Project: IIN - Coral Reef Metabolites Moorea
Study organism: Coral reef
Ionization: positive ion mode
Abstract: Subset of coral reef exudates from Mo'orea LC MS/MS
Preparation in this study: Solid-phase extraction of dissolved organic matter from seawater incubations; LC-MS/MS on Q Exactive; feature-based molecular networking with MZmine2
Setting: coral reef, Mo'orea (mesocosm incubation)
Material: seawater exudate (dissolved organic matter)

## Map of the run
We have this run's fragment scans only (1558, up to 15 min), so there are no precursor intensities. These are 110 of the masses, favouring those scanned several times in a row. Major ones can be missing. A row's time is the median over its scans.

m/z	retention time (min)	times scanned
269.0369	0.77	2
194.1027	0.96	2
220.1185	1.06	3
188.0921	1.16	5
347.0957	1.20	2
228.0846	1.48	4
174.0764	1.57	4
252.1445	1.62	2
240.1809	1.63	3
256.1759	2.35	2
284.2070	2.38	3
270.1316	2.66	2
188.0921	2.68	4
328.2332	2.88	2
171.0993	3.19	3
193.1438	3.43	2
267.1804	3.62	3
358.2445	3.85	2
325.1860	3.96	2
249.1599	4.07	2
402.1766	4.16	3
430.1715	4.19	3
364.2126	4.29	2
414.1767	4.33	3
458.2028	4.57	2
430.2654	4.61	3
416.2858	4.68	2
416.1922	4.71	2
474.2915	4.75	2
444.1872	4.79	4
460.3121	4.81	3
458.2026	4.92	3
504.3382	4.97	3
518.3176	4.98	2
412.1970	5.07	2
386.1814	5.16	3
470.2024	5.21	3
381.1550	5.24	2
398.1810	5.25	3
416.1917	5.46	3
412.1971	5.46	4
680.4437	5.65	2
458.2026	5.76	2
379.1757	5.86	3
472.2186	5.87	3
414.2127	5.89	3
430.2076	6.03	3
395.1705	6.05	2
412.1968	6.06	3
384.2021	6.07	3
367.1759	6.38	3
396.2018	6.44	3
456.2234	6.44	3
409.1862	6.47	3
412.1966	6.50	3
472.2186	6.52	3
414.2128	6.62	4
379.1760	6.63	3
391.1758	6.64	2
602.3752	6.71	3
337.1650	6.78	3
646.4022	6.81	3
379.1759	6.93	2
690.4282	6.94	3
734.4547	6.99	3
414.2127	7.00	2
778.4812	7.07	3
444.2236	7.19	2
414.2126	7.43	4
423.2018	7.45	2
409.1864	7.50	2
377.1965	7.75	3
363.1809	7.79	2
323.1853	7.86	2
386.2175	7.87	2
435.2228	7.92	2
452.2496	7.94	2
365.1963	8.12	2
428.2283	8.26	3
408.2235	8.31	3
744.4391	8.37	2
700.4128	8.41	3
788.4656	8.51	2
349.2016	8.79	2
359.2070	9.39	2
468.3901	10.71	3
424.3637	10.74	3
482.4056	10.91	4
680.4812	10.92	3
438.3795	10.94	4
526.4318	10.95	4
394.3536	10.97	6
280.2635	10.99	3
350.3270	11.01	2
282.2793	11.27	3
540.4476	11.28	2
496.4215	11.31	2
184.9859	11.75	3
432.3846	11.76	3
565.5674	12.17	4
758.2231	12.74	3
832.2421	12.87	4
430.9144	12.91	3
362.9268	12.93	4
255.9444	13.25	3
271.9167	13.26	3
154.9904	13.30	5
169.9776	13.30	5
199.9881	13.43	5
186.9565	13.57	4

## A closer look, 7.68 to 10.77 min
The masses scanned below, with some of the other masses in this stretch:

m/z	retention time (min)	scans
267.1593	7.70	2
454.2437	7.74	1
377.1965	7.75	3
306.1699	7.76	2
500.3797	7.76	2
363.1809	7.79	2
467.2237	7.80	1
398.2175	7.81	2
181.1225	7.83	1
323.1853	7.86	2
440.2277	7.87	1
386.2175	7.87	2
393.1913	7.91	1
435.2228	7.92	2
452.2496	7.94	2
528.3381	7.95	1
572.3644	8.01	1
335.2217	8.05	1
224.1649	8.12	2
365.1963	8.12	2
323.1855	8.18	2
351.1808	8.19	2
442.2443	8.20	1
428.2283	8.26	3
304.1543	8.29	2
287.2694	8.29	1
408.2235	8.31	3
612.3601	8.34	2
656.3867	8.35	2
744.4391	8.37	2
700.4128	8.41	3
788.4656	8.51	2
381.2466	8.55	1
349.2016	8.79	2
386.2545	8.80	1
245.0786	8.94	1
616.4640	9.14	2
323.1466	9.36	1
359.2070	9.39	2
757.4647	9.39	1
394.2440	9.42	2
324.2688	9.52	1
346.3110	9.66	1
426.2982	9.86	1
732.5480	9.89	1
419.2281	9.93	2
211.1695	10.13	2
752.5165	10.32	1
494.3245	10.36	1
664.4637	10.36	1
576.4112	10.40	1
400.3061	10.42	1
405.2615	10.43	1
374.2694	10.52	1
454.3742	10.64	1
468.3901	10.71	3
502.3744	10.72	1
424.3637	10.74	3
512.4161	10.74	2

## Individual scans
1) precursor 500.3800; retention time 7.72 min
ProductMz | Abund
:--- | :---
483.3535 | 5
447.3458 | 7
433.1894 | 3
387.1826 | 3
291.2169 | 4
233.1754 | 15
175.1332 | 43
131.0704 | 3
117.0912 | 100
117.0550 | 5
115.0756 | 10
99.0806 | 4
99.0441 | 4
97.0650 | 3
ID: Likely PPG (8), CC(O)COC(C)COC(C)COC(C)COC(C)COC(C)COC(C)COC(C)CO (C24H50O9, [M+NH4]+). Confidence 0.74. Class: Organooxygen compounds.
Possible structures for C24H50O9 [M+NH4]+ (probability):
74% PPG (8), CC(O)COC(C)COC(C)COC(C)COC(C)COC(C)COC(C)COC(C)CO
5% OCCCOCCCOCCCOCCCOCCCOCCCOCCCOCCCO
4% CC(O)COC(C)COC(C)COC(C)COCC(C)OCC(C)OCC(C)OCC(C)O
17% none of these

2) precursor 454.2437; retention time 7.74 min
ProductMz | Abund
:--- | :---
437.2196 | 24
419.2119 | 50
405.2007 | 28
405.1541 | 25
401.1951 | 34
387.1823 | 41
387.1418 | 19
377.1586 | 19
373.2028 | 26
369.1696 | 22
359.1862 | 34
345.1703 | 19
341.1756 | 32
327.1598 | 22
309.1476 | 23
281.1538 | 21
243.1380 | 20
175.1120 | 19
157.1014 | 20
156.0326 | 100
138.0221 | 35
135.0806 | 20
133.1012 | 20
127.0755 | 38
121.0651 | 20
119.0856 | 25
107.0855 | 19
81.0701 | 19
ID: Likely formula C23H32O8 ([M+NH4]+, ion C23H36NO8+). Confidence 0.93. Class: Prenol lipids.

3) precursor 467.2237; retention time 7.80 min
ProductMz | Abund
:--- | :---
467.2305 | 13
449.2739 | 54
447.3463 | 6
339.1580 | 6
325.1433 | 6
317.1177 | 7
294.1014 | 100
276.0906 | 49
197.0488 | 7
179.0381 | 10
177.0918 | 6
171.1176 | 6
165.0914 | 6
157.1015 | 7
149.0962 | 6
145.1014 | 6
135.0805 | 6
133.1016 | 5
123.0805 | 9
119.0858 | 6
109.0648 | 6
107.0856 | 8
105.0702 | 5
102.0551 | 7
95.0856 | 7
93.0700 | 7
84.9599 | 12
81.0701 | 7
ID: Low-mass fragments fit 123.0805 C8H11O+, 107.0856 C8H11+, 102.0551 C4H8NO2+, 95.0856 C7H11+, 93.0700 C7H9+. Formula: undetermined. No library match.

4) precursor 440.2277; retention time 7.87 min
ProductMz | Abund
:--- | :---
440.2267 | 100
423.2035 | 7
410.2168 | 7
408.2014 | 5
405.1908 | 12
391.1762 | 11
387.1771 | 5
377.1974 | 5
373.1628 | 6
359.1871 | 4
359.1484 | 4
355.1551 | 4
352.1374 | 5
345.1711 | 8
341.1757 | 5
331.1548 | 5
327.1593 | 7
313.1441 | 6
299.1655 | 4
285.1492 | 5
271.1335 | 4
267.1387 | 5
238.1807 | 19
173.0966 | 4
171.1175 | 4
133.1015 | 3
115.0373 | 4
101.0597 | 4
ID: Probably not a sample metabolite as such: calcium adduct ion, CaC17H37N4O5Na+. Confidence 0.53.

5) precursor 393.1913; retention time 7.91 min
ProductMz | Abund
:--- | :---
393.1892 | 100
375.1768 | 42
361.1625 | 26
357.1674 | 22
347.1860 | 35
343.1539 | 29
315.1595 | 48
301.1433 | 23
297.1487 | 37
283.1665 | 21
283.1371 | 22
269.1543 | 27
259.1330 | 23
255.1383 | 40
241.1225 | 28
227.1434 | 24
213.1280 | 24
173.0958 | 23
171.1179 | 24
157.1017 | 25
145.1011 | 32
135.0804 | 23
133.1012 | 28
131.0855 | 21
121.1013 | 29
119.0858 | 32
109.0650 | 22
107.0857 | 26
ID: Losses from the precursor: CH2O2 to 347.1860, C6H12O6 to 213.1280. Likely formula C21H28O7 ([M+H]+, ion C21H29O7+). Confidence 0.85.

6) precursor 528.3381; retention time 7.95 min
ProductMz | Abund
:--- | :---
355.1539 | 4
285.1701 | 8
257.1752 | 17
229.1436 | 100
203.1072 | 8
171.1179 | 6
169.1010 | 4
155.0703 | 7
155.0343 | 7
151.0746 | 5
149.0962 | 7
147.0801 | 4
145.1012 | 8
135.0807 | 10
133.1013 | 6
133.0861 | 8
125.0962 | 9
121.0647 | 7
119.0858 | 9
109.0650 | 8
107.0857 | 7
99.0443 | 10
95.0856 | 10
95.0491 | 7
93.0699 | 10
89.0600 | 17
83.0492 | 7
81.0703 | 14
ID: Tentative composition C24H50NO11+. Confidence 0.66.

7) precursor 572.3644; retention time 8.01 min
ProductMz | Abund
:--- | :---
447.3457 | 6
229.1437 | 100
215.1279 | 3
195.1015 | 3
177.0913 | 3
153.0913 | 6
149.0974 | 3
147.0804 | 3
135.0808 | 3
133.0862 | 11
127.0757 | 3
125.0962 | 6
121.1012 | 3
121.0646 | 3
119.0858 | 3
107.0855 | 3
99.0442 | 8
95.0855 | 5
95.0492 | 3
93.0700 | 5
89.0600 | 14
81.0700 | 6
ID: Low-mass fragments fit 153.0913 C9H13O2+, 133.0862 C6H13O3+, 125.0962 C8H13O+, 99.0442 C5H7O2+, 89.0600 C4H9O2+. Candidate ion formulas, none certain: C26H54NO12+ 0.86. The first would be C26H50O12 as [M+NH4]+. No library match.

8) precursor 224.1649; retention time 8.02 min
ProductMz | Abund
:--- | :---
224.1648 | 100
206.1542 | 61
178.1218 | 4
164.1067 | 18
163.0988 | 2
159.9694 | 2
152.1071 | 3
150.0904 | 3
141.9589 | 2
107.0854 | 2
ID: Losses from the precursor: H2O to 206.1542. Likely formula C13H21NO2 ([M+H]+, ion C13H22NO2+). Confidence 0.87.

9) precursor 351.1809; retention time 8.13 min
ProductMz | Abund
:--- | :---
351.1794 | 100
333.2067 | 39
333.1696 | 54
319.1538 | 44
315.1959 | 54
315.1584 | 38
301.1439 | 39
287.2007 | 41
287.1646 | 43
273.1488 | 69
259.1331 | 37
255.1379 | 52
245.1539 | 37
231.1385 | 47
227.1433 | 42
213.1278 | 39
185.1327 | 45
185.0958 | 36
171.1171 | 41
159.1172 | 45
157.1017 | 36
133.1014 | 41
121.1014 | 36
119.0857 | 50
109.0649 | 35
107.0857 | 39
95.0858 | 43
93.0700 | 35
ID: Losses from the precursor: H2O to 333.1696, CH4O to 319.1538, CH2O2 + H2O to 287.1646, C6H12O6 to 171.1171. Likely formula C19H26O6 ([M+H]+, ion C19H27O6+). Confidence 0.87.

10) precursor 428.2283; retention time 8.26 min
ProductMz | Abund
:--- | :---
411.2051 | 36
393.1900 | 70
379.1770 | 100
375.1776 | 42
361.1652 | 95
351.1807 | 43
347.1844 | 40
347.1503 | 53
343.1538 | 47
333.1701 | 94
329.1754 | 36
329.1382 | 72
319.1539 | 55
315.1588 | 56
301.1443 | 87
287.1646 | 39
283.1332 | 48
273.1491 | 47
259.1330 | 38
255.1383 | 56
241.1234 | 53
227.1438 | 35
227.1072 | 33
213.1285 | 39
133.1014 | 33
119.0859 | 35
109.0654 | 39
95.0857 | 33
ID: Likely formula C21H30O8 ([M+NH4]+, ion C21H34NO8+). Confidence 0.96.

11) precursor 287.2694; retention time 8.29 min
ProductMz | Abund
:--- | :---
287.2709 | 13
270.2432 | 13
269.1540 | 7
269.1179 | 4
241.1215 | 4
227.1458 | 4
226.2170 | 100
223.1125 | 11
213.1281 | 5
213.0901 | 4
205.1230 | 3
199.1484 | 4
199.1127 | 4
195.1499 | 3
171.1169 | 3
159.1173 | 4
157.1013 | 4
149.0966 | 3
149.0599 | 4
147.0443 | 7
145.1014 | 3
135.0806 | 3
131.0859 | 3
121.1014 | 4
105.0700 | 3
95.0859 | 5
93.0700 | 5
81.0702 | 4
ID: Losses from the precursor: NH3 to 270.2432. Tentative composition C16H35N2O2+. The call may need more than this one scan. Confidence 0.63.
Possible structures for C16H34N2O2 [M+H]+ (probability):
25% N-[2-(2-hydroxyethylamino)ethyl]dodecanamide, CCCCCCCCCCCC(=O)NCCNCCO
75% none of these

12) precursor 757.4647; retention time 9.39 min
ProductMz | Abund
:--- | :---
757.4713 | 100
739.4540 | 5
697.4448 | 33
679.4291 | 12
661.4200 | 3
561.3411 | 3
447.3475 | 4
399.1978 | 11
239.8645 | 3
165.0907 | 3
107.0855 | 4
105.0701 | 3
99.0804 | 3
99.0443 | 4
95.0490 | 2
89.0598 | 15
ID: Losses from the precursor: H2O to 739.4540, C2H4O2 to 697.4448. Low-mass fragments fit 107.0855 C8H11+, 105.0701 C8H9+, 99.0804 C6H11O+, 99.0443 C5H7O2+, 89.0598 C4H9O2+. Commonly read as 89.0598 (polyethylene glycol unit), though other structures fit. Candidate ion formulas, none certain: C42H65N2O10+ 0.57. The first would be C42H64N2O10 as [M+H]+. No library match.

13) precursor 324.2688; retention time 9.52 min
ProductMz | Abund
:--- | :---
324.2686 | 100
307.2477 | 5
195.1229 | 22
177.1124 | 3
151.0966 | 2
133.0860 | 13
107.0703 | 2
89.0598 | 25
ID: Low-mass fragments fit 107.0703 C4H11O3+, 89.0598 C4H9O2+. Commonly read as 89.0598 (polyethylene glycol unit), though other structures fit. Formula: undetermined. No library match.

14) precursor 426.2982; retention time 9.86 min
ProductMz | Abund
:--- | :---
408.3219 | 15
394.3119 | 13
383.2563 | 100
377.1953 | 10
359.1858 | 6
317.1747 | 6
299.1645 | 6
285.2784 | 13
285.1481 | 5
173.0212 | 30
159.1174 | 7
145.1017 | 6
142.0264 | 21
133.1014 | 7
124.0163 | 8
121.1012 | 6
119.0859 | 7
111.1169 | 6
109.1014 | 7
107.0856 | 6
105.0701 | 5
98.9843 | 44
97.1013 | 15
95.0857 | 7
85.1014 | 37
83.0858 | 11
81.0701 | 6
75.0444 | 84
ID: Losses from the precursor: C2H8NO4P to 285.2784. A weak lead: LPE O-15:0, C20H44NO6P, [M+H]+. Confidence 0.63.

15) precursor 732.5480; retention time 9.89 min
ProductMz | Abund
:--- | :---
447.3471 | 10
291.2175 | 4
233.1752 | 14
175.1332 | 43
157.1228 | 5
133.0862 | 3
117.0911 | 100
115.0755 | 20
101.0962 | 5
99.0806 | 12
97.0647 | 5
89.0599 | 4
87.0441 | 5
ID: [M+NH4]+ of C36H74O13; best candidate, uncertain: PPG (12), CC(O)COC(C)COC(C)COC(C)COC(C)COC(C)COC(C)COC(C)COC(C)COC(C)COC(C)COC(C)CO. Confidence 0.68. Class: Organooxygen compounds.
Possible structures for C36H74O13 [M+NH4]+ (probability):
68% PPG (12), CC(O)COC(C)COC(C)COC(C)COC(C)COC(C)COC(C)COC(C)COC(C)COC(C)COC(C)COC(C)CO
5% OCCCOCCCOCCCOCCCOCCCOCCCOCCCOCCCOCCCOCCCOCCCOCCCO
27% none of these

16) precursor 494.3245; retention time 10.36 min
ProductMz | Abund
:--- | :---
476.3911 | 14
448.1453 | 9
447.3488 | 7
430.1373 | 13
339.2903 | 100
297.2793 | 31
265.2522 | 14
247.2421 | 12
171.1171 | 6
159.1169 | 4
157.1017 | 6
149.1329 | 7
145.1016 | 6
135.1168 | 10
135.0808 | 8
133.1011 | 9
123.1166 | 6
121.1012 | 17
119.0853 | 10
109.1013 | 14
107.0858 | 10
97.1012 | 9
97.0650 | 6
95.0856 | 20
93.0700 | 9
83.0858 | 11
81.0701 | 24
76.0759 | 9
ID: Tentative composition C24H49NO7P+. Confidence 0.84.

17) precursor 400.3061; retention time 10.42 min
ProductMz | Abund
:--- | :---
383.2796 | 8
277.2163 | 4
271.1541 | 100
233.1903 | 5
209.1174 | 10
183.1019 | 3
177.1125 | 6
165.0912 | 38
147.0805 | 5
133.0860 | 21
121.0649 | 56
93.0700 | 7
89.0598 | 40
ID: Likely Triton X-45(n=4), CC(C)(C)CC(C)(C)c1ccc(OCCOCCOCCOCCO)cc1 (C22H38O5, [M+NH4]+). Confidence 0.79. Class: Benzene and substituted derivatives.
Possible structures for C22H38O5 [M+NH4]+ (probability):
79% Triton X-45(n=4), CC(C)(C)CC(C)(C)c1ccc(OCCOCCOCCOCCO)cc1
21% none of these

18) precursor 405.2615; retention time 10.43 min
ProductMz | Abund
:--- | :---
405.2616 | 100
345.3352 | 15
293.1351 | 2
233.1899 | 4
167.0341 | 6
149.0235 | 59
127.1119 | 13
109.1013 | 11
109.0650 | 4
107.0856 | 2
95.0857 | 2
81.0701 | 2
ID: Comes out with scan 17, and the two masses fit one molecule, C22H38O5, as [M+NH4]+ there and [M+Na]+ here. Likely Triton X-45(n=4), CC(C)(C)CC(C)(C)c1ccc(OCCOCCOCCOCCO)cc1 (C22H38O5, [M+Na]+). Confidence 0.75. Class: Benzene and substituted derivatives. This ion alone may not settle the call.

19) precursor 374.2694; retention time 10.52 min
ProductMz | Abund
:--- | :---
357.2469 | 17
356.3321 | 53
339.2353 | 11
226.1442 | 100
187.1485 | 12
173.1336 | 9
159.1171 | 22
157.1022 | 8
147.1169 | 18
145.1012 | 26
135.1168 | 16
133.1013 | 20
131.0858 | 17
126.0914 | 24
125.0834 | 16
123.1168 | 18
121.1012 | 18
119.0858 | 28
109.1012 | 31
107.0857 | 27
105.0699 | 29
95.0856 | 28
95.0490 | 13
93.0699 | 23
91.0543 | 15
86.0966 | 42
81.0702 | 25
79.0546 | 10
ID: Likely formula C23H35NO3 ([M+H]+, ion C23H36NO3+). Confidence 0.85.

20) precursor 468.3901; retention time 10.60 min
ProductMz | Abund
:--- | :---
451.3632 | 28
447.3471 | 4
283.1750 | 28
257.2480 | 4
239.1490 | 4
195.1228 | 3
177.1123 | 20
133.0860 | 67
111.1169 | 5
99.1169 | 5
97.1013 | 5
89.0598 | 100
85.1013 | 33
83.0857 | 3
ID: Losses from the precursor: NH3 to 451.3632. Likely formula C24H50O7 ([M+NH4]+, ion C24H54NO7+). Confidence 0.82. Class: Organooxygen compounds.
Possible structures for C24H50O7 [M+NH4]+ (probability):
38% Hexaethylene glycol monododecyl ether, CCCCCCCCCCCCOCCOCCOCCOCCOCCOCCO
5% CCCCCCCCCCC(C)OCCOCCOCCOCCOCCOCCO (in silico)
57% none of these

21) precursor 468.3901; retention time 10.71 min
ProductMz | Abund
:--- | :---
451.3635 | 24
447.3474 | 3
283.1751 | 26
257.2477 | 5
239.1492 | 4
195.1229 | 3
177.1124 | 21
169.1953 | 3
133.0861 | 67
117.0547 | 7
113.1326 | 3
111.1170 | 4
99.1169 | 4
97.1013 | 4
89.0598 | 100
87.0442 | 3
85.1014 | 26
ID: Losses from the precursor: NH3 to 451.3635. Likely formula C24H50O7 ([M+NH4]+, ion C24H54NO7+). Confidence 0.82. Class: Organooxygen compounds.
Possible structures for C24H50O7 [M+NH4]+ (probability):
38% Hexaethylene glycol monododecyl ether, CCCCCCCCCCCCOCCOCCOCCOCCOCCOCCO
5% CCCCCCCCCCC(C)OCCOCCOCCOCCOCCOCCO (in silico)
57% none of these

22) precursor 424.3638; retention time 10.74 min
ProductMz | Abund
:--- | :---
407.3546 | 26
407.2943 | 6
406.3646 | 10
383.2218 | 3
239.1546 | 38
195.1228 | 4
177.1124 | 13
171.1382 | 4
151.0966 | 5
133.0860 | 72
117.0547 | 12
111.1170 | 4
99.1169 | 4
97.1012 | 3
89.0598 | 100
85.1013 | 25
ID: Likely Laureth-5, CCCCCCCCCCCCOCCOCCOCCOCCOCCO or a close isomer (C22H46O6, [M+NH4]+). Confidence 0.78. Class: Organooxygen compounds.

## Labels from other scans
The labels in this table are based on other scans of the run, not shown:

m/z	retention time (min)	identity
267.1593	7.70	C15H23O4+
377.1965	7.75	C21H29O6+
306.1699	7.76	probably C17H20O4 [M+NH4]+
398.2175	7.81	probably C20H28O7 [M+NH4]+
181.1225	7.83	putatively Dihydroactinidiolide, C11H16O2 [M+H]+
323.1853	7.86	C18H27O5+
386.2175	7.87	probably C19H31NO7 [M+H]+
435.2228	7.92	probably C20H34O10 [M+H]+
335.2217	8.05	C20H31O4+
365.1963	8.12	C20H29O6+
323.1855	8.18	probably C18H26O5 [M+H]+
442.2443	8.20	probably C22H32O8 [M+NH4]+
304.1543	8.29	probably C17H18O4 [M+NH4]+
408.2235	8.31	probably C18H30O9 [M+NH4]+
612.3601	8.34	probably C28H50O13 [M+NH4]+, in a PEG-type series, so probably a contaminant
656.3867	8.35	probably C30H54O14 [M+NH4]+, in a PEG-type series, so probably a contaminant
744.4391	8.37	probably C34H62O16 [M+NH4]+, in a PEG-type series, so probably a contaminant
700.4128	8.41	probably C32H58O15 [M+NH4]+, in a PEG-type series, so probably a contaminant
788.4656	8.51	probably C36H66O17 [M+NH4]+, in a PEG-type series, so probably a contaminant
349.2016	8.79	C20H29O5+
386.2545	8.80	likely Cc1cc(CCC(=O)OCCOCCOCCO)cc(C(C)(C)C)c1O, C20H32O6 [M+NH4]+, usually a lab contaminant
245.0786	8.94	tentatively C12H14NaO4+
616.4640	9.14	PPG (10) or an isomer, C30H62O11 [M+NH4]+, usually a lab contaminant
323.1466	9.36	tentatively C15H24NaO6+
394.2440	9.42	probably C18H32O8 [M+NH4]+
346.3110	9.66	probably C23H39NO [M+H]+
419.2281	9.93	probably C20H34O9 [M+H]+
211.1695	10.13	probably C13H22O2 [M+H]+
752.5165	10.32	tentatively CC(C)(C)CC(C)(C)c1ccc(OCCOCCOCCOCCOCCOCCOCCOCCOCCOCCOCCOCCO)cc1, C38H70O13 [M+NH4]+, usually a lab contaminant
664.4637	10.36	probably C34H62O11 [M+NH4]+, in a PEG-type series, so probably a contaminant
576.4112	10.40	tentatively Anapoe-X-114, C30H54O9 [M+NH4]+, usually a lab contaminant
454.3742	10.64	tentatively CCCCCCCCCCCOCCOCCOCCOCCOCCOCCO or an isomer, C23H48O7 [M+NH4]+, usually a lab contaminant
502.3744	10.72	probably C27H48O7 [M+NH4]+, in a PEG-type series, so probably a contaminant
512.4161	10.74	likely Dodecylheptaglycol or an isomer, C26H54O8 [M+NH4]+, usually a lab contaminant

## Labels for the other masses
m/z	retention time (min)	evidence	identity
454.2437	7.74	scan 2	probably C23H32O8 [M+NH4]+
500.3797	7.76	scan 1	likely PPG (8), C24H50O9 [M+NH4]+, usually a lab contaminant
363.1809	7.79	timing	probably [M+H-H2O]+ of the molecule that gives 398.2175 (C20H28O7)
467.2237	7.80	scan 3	unassigned
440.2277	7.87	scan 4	probably a calcium adduct ion
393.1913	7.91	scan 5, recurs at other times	probably C21H28O7 [M+H]+ (perhaps background, or a peak's tail)
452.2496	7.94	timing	probably [M+NH4]+ of the molecule that gives 435.2228 (C20H34O10)
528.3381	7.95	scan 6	tentatively C24H50NO11+
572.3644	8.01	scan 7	unassigned
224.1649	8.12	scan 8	probably C13H21NO2 [M+H]+
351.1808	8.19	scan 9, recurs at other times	probably C19H26O6 [M+H]+ (perhaps background, or a peak's tail)
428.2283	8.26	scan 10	probably C21H30O8 [M+NH4]+
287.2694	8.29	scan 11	tentatively C16H35N2O2+
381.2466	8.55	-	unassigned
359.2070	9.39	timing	probably [M+H-H2O]+ of the molecule that gives 394.2440 (C18H32O8)
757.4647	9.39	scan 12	unassigned
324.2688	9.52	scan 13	unassigned
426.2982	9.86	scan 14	tentatively LPE O-15:0, C20H44NO6P [M+H]+
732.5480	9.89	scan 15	tentatively PPG (12), C36H74O13 [M+NH4]+, usually a lab contaminant
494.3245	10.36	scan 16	tentatively C24H49NO7P+
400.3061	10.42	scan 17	likely Triton X-45(n=4), C22H38O5 [M+NH4]+, usually a lab contaminant
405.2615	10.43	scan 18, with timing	probably [M+Na]+ of the molecule that gives 400.3061 (likely Triton X-45(n=4)), usually a lab contaminant
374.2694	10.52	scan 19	probably C23H35NO3 [M+H]+
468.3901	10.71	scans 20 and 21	probably C24H50O7 [M+NH4]+, in a PEG-type series, so probably a contaminant
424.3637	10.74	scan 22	likely Laureth-5 or an isomer, C22H46O6 [M+NH4]+, usually a lab contaminant

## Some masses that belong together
- At 7.81 min, 2 masses probably come from one molecule, C20H28O7: 398.2175 [M+NH4]+ and 363.1809 [M+H-H2O]+.
- At 7.92 min, 2 masses probably come from one molecule, C20H34O10: 435.2228 [M+H]+ and 452.2496 [M+NH4]+.
- At 9.42 min, 2 masses probably come from one molecule, C18H32O8: 394.2440 [M+NH4]+ and 359.2070 [M+H-H2O]+.
- At 10.42 min, 2 masses probably come from one molecule, likely Triton X-45(n=4) (C22H38O5), usually a lab contaminant: 400.3061 [M+NH4]+ and 405.2615 [M+Na]+.